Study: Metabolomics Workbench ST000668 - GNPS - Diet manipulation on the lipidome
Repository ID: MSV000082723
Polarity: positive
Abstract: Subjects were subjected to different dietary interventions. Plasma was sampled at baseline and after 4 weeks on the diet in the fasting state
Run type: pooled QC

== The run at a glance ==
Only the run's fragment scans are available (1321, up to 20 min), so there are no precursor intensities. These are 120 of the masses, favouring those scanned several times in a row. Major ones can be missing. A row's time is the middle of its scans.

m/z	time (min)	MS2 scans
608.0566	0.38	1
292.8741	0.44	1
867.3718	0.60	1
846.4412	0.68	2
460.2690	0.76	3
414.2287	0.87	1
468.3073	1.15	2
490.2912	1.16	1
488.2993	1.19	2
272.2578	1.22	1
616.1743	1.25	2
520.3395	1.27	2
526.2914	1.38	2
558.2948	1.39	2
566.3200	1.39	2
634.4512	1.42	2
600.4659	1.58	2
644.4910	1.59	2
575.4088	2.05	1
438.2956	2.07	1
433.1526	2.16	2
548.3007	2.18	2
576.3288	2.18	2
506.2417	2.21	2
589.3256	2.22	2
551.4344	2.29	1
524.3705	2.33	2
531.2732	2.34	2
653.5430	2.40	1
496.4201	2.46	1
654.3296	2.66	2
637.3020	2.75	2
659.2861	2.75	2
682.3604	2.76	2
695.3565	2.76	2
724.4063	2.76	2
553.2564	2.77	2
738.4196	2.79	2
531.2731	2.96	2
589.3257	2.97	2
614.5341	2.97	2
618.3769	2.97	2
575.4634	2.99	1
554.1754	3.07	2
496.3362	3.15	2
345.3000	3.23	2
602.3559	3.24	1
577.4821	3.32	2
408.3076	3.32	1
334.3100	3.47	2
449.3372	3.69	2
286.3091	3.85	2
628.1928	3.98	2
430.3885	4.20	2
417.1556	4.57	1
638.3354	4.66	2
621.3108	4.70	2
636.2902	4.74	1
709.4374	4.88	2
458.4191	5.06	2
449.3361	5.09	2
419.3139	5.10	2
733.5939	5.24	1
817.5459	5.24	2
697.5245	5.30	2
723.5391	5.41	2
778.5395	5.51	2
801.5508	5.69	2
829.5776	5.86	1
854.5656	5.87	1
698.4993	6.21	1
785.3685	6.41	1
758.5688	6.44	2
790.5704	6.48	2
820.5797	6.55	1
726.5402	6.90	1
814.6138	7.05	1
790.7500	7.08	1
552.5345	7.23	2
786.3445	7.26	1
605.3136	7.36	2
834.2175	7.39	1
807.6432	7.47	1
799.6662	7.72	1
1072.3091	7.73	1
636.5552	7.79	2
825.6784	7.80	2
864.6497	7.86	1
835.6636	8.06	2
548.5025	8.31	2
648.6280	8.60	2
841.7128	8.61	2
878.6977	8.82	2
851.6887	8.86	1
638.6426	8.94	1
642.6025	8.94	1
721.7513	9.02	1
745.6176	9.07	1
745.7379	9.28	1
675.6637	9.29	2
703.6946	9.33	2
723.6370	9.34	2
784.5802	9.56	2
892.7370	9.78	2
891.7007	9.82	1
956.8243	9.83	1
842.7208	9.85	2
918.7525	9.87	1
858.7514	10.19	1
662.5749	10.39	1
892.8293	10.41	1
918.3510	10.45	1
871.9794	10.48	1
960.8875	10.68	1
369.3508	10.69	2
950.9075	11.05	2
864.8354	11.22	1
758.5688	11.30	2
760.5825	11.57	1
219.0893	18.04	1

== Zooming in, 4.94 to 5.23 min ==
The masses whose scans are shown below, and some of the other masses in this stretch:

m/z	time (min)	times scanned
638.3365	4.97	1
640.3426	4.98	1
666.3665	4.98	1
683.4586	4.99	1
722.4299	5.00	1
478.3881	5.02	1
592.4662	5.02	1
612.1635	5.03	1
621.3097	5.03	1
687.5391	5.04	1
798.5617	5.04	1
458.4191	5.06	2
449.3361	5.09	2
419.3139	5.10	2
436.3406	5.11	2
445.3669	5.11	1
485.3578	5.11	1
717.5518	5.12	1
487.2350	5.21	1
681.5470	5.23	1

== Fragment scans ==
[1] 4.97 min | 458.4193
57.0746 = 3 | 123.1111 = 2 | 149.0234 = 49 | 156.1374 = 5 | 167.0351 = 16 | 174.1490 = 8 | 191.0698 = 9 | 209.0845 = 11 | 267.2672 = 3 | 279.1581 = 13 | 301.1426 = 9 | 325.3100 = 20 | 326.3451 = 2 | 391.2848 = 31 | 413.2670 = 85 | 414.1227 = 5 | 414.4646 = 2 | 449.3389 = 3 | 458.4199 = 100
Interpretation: Ion formula probably C27H56NO4+. This scan alone may not settle the call.

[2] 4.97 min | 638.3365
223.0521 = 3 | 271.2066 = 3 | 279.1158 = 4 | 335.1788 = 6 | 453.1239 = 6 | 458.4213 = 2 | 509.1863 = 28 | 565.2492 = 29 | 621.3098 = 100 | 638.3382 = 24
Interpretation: Ion formula probably C33H54NO7P2+.
Chance of each structure for C33H50O7P2 [M+NH4]+: CC(C)(C)c1ccc(OP2OCC3(CO2)COP(=O)(Oc2ccc(C(C)(C)C)cc2C(C)(C)C)OC3)c(C(C)(C)C)c1, p=0.39; not listed, p=0.61
Peak formulas, by exact mass: 453.1239 C21H27O7P2+ (C12H27N lost); 509.1863 C25H35O7P2+ (C8H19N lost); 565.2492 C29H43O7P2+ (C4H11N lost); 621.3098 C33H51O7P2+ (NH3 lost); 638.3382 precursor

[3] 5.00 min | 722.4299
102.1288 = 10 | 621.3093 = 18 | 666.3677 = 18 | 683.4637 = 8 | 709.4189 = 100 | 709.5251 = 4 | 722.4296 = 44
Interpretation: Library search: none. Formula: undetermined. Precursor loses C4H8 to 666.3677. Small ions: 102.1288 C6H16N+.

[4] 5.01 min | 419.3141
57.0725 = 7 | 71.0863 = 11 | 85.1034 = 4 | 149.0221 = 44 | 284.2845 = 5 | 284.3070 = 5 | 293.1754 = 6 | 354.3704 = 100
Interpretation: The ion is C26H43O4+. This scan alone may not settle the call. Much of the strong signal is not assigned to this ion.

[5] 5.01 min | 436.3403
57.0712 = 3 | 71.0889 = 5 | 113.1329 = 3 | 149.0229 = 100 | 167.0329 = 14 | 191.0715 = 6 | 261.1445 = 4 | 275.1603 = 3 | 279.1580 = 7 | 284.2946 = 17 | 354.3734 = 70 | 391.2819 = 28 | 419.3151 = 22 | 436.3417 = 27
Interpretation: C26H46NO4+; most likely C26H42O4 as [M+NH4]+. No structure assigned. Likely class: Benzene and substituted derivatives.
Peak formulas, by exact mass: 149.0229 C8H5O3+; 167.0329 C8H7O4+; 191.0715 C11H11O3+; 279.1580 C16H23O4+ (C10H23N lost); 284.2946 C18H38NO+ (C8H8O3 lost); 391.2819 C24H39O4+ (C2H7N lost); 419.3151 C26H43O4+ (NH3 lost); 436.3417 precursor

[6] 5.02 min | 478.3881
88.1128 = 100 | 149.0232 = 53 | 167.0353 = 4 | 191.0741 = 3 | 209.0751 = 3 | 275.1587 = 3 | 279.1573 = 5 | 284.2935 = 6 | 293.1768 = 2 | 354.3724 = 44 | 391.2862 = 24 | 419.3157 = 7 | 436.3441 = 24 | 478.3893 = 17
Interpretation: Ion formula probably C29H52NO4+.
Peak formulas, by exact mass: 88.1128 C5H14N+; 149.0232 C8H5O3+; 279.1573 C16H23O4+ (C13H29N lost); 284.2935 C18H38NO+ (C11H14O3 lost); 354.3724 C23H48NO+ (C6H4O3 lost); 391.2862 C24H39O4+ (C5H13N lost); 419.3157 C26H43O4+ (C3H9N lost); 436.3441 C26H46NO4+ (C3H6 lost); 478.3893 precursor

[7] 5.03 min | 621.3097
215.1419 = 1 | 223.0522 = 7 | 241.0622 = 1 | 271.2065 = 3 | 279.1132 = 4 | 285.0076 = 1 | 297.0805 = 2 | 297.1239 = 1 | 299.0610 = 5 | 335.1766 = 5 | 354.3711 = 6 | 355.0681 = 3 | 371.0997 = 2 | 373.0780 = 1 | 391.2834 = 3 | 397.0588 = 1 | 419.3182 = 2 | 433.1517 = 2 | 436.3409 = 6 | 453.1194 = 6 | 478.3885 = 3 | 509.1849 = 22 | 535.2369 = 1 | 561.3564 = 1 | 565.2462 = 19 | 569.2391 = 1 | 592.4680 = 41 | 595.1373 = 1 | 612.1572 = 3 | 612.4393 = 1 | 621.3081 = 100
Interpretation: C33H51O7P2+; most likely C33H50O7P2 as [M+H]+. No structure assigned. This scan alone may not settle the call.
Chance of each structure for C33H50O7P2 [M+H]+: CC(C)(C)c1ccc(OP2OCC3(CO2)COP(=O)(Oc2ccc(C(C)(C)C)cc2C(C)(C)C)OC3)c(C(C)(C)C)c1, p=0.29; CC(C)(C)c1ccc(OP2(=O)OCC3(CO2)COP(=O)(c2ccc(C(C)(C)C)cc2C(C)(C)C)OC3)c(C(C)(C)C)c1 (in silico), p=0.03; not listed, p=0.68
Peak formulas, by exact mass: 223.0522 C11H12O3P+; 271.2065 C19H27O+; 391.2834 C24H39O4+; 433.1517 C19H31O7P2+ (C14H20 lost); 453.1194 C21H27O7P2+ (C12H24 lost); 509.1849 C25H35O7P2+ (C8H16 lost); 565.2462 C29H43O7P2+ (C4H8 lost); 621.3081 precursor

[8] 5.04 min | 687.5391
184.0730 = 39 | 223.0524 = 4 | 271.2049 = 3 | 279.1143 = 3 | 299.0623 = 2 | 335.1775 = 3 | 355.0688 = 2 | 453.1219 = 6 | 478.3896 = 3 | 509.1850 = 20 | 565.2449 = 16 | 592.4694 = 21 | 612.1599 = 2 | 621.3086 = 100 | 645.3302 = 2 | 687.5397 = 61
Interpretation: Ion formula probably C38H76N2O6P+. This scan alone may not settle the call. Much of the strong signal is not assigned to this ion.

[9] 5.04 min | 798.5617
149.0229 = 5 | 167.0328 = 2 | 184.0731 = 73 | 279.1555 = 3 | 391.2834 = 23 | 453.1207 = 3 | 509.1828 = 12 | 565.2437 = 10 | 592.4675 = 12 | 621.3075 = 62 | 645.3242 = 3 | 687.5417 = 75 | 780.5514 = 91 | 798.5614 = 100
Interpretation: C44H81NO9P+; most likely C44H80NO9P as [M+H]+. No structure assigned. Likely class: Glycerophospholipids.
Peak formulas, by exact mass: 149.0229 C8H5O3+; 184.0731 C5H15NO4P+; 391.2834 C24H39O4+; 592.4675 C32H67NO6P+; 780.5514 C44H79NO8P+ (H2O lost); 798.5614 precursor

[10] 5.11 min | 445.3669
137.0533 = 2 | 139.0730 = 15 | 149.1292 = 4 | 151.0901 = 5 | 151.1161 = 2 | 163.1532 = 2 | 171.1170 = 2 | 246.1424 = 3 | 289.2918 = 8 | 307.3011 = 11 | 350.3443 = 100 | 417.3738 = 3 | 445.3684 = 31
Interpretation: The ion is C29H49O3+. This scan alone may not settle the call. Much of the strong signal is not assigned to this ion.

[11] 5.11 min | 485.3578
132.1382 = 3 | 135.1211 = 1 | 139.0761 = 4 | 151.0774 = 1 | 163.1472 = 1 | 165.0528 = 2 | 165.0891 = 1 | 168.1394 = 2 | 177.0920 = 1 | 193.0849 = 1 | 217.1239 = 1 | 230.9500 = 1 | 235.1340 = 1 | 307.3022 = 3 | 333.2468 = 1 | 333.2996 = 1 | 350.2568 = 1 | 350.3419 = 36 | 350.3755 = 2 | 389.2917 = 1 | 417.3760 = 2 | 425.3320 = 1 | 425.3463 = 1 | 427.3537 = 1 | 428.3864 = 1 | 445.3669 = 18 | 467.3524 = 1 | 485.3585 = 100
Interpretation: Ion formula probably C29H50NaO4+. This ion alone may not settle the call.

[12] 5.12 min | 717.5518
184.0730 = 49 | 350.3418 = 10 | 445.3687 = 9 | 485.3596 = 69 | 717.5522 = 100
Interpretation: Ion formula probably C39H78N2O7P+.
Peak formulas, by exact mass: 184.0730 C5H15NO4P+; 350.3418 C23H44NO+; 717.5522 precursor

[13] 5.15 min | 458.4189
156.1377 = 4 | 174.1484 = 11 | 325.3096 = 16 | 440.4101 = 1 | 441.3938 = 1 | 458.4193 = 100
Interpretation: C27H56NO4+; most likely C27H55NO4 as [M+H]+. No structure assigned. Likely class: Fatty Acyls.
Chance of each structure for C27H55NO4 [M+H]+: CCCCCCCCCCCCCCCCCC(=O)OC(C)CN(CC(C)O)CC(C)O (in silico), p=0.10; not listed, p=0.90
Peak formulas, by exact mass: 156.1377 C9H18NO+; 174.1484 C9H20NO2+; 325.3096 C21H41O2+ (C6H15NO2 lost); 440.4101 C27H54NO3+ (H2O lost); 441.3938 C27H53O4+ (NH3 lost); 458.4193 precursor

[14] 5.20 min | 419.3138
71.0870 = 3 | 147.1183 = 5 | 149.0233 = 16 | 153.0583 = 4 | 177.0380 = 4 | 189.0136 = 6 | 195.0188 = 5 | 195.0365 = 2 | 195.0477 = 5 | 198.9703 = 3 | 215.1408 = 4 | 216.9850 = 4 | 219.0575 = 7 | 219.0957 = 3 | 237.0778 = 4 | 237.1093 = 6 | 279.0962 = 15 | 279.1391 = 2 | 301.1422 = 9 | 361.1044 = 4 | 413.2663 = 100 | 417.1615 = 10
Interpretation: Ion formula probably C26H43O4+. Much of the strong signal is not assigned to this ion.

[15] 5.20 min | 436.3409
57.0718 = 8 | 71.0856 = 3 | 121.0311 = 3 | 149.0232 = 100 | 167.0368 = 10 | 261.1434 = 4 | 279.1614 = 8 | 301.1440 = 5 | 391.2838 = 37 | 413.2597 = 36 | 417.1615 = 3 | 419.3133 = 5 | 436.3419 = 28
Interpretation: C26H46NO4+; most likely C26H42O4 as [M+NH4]+. No structure assigned. Likely class: Benzene and substituted derivatives. This scan alone may not settle the call.
Peak formulas, by exact mass: 149.0232 C8H5O3+; 391.2838 C24H39O4+ (C2H7N lost); 419.3133 C26H43O4+ (NH3 lost); 436.3419 precursor

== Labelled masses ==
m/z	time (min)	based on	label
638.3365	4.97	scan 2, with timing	probably [M+NH4]+ of the molecule that gives 621.3097 (C33H50O7P2)
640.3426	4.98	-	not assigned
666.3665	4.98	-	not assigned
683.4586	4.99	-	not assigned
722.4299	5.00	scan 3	not assigned
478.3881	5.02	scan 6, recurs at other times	tentatively C29H52NO4+ (perhaps background, or a peak's tail)
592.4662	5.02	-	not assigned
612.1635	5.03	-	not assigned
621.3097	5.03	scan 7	probably C33H50O7P2 [M+H]+
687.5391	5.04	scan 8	tentatively C38H76N2O6P+ (the spectrum may be mixed)
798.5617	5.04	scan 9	probably C44H80NO9P [M+H]+
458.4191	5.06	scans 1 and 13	probably C27H55NO4 [M+H]+
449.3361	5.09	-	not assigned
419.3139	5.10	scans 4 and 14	probably C26H43O4+ (the spectrum may be mixed)
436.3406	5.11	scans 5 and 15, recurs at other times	probably C26H42O4 [M+NH4]+ (perhaps background, or a peak's tail)
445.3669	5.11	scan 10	probably C29H49O3+ (the spectrum may be mixed)
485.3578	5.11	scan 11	tentatively C29H50NaO4+
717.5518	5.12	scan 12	tentatively C39H78N2O7P+
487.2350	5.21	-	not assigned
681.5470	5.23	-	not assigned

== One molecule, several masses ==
- At 5.03 min, 2 masses probably come from one molecule, C33H50O7P2: 621.3097 [M+H]+ and 638.3365 [M+NH4]+.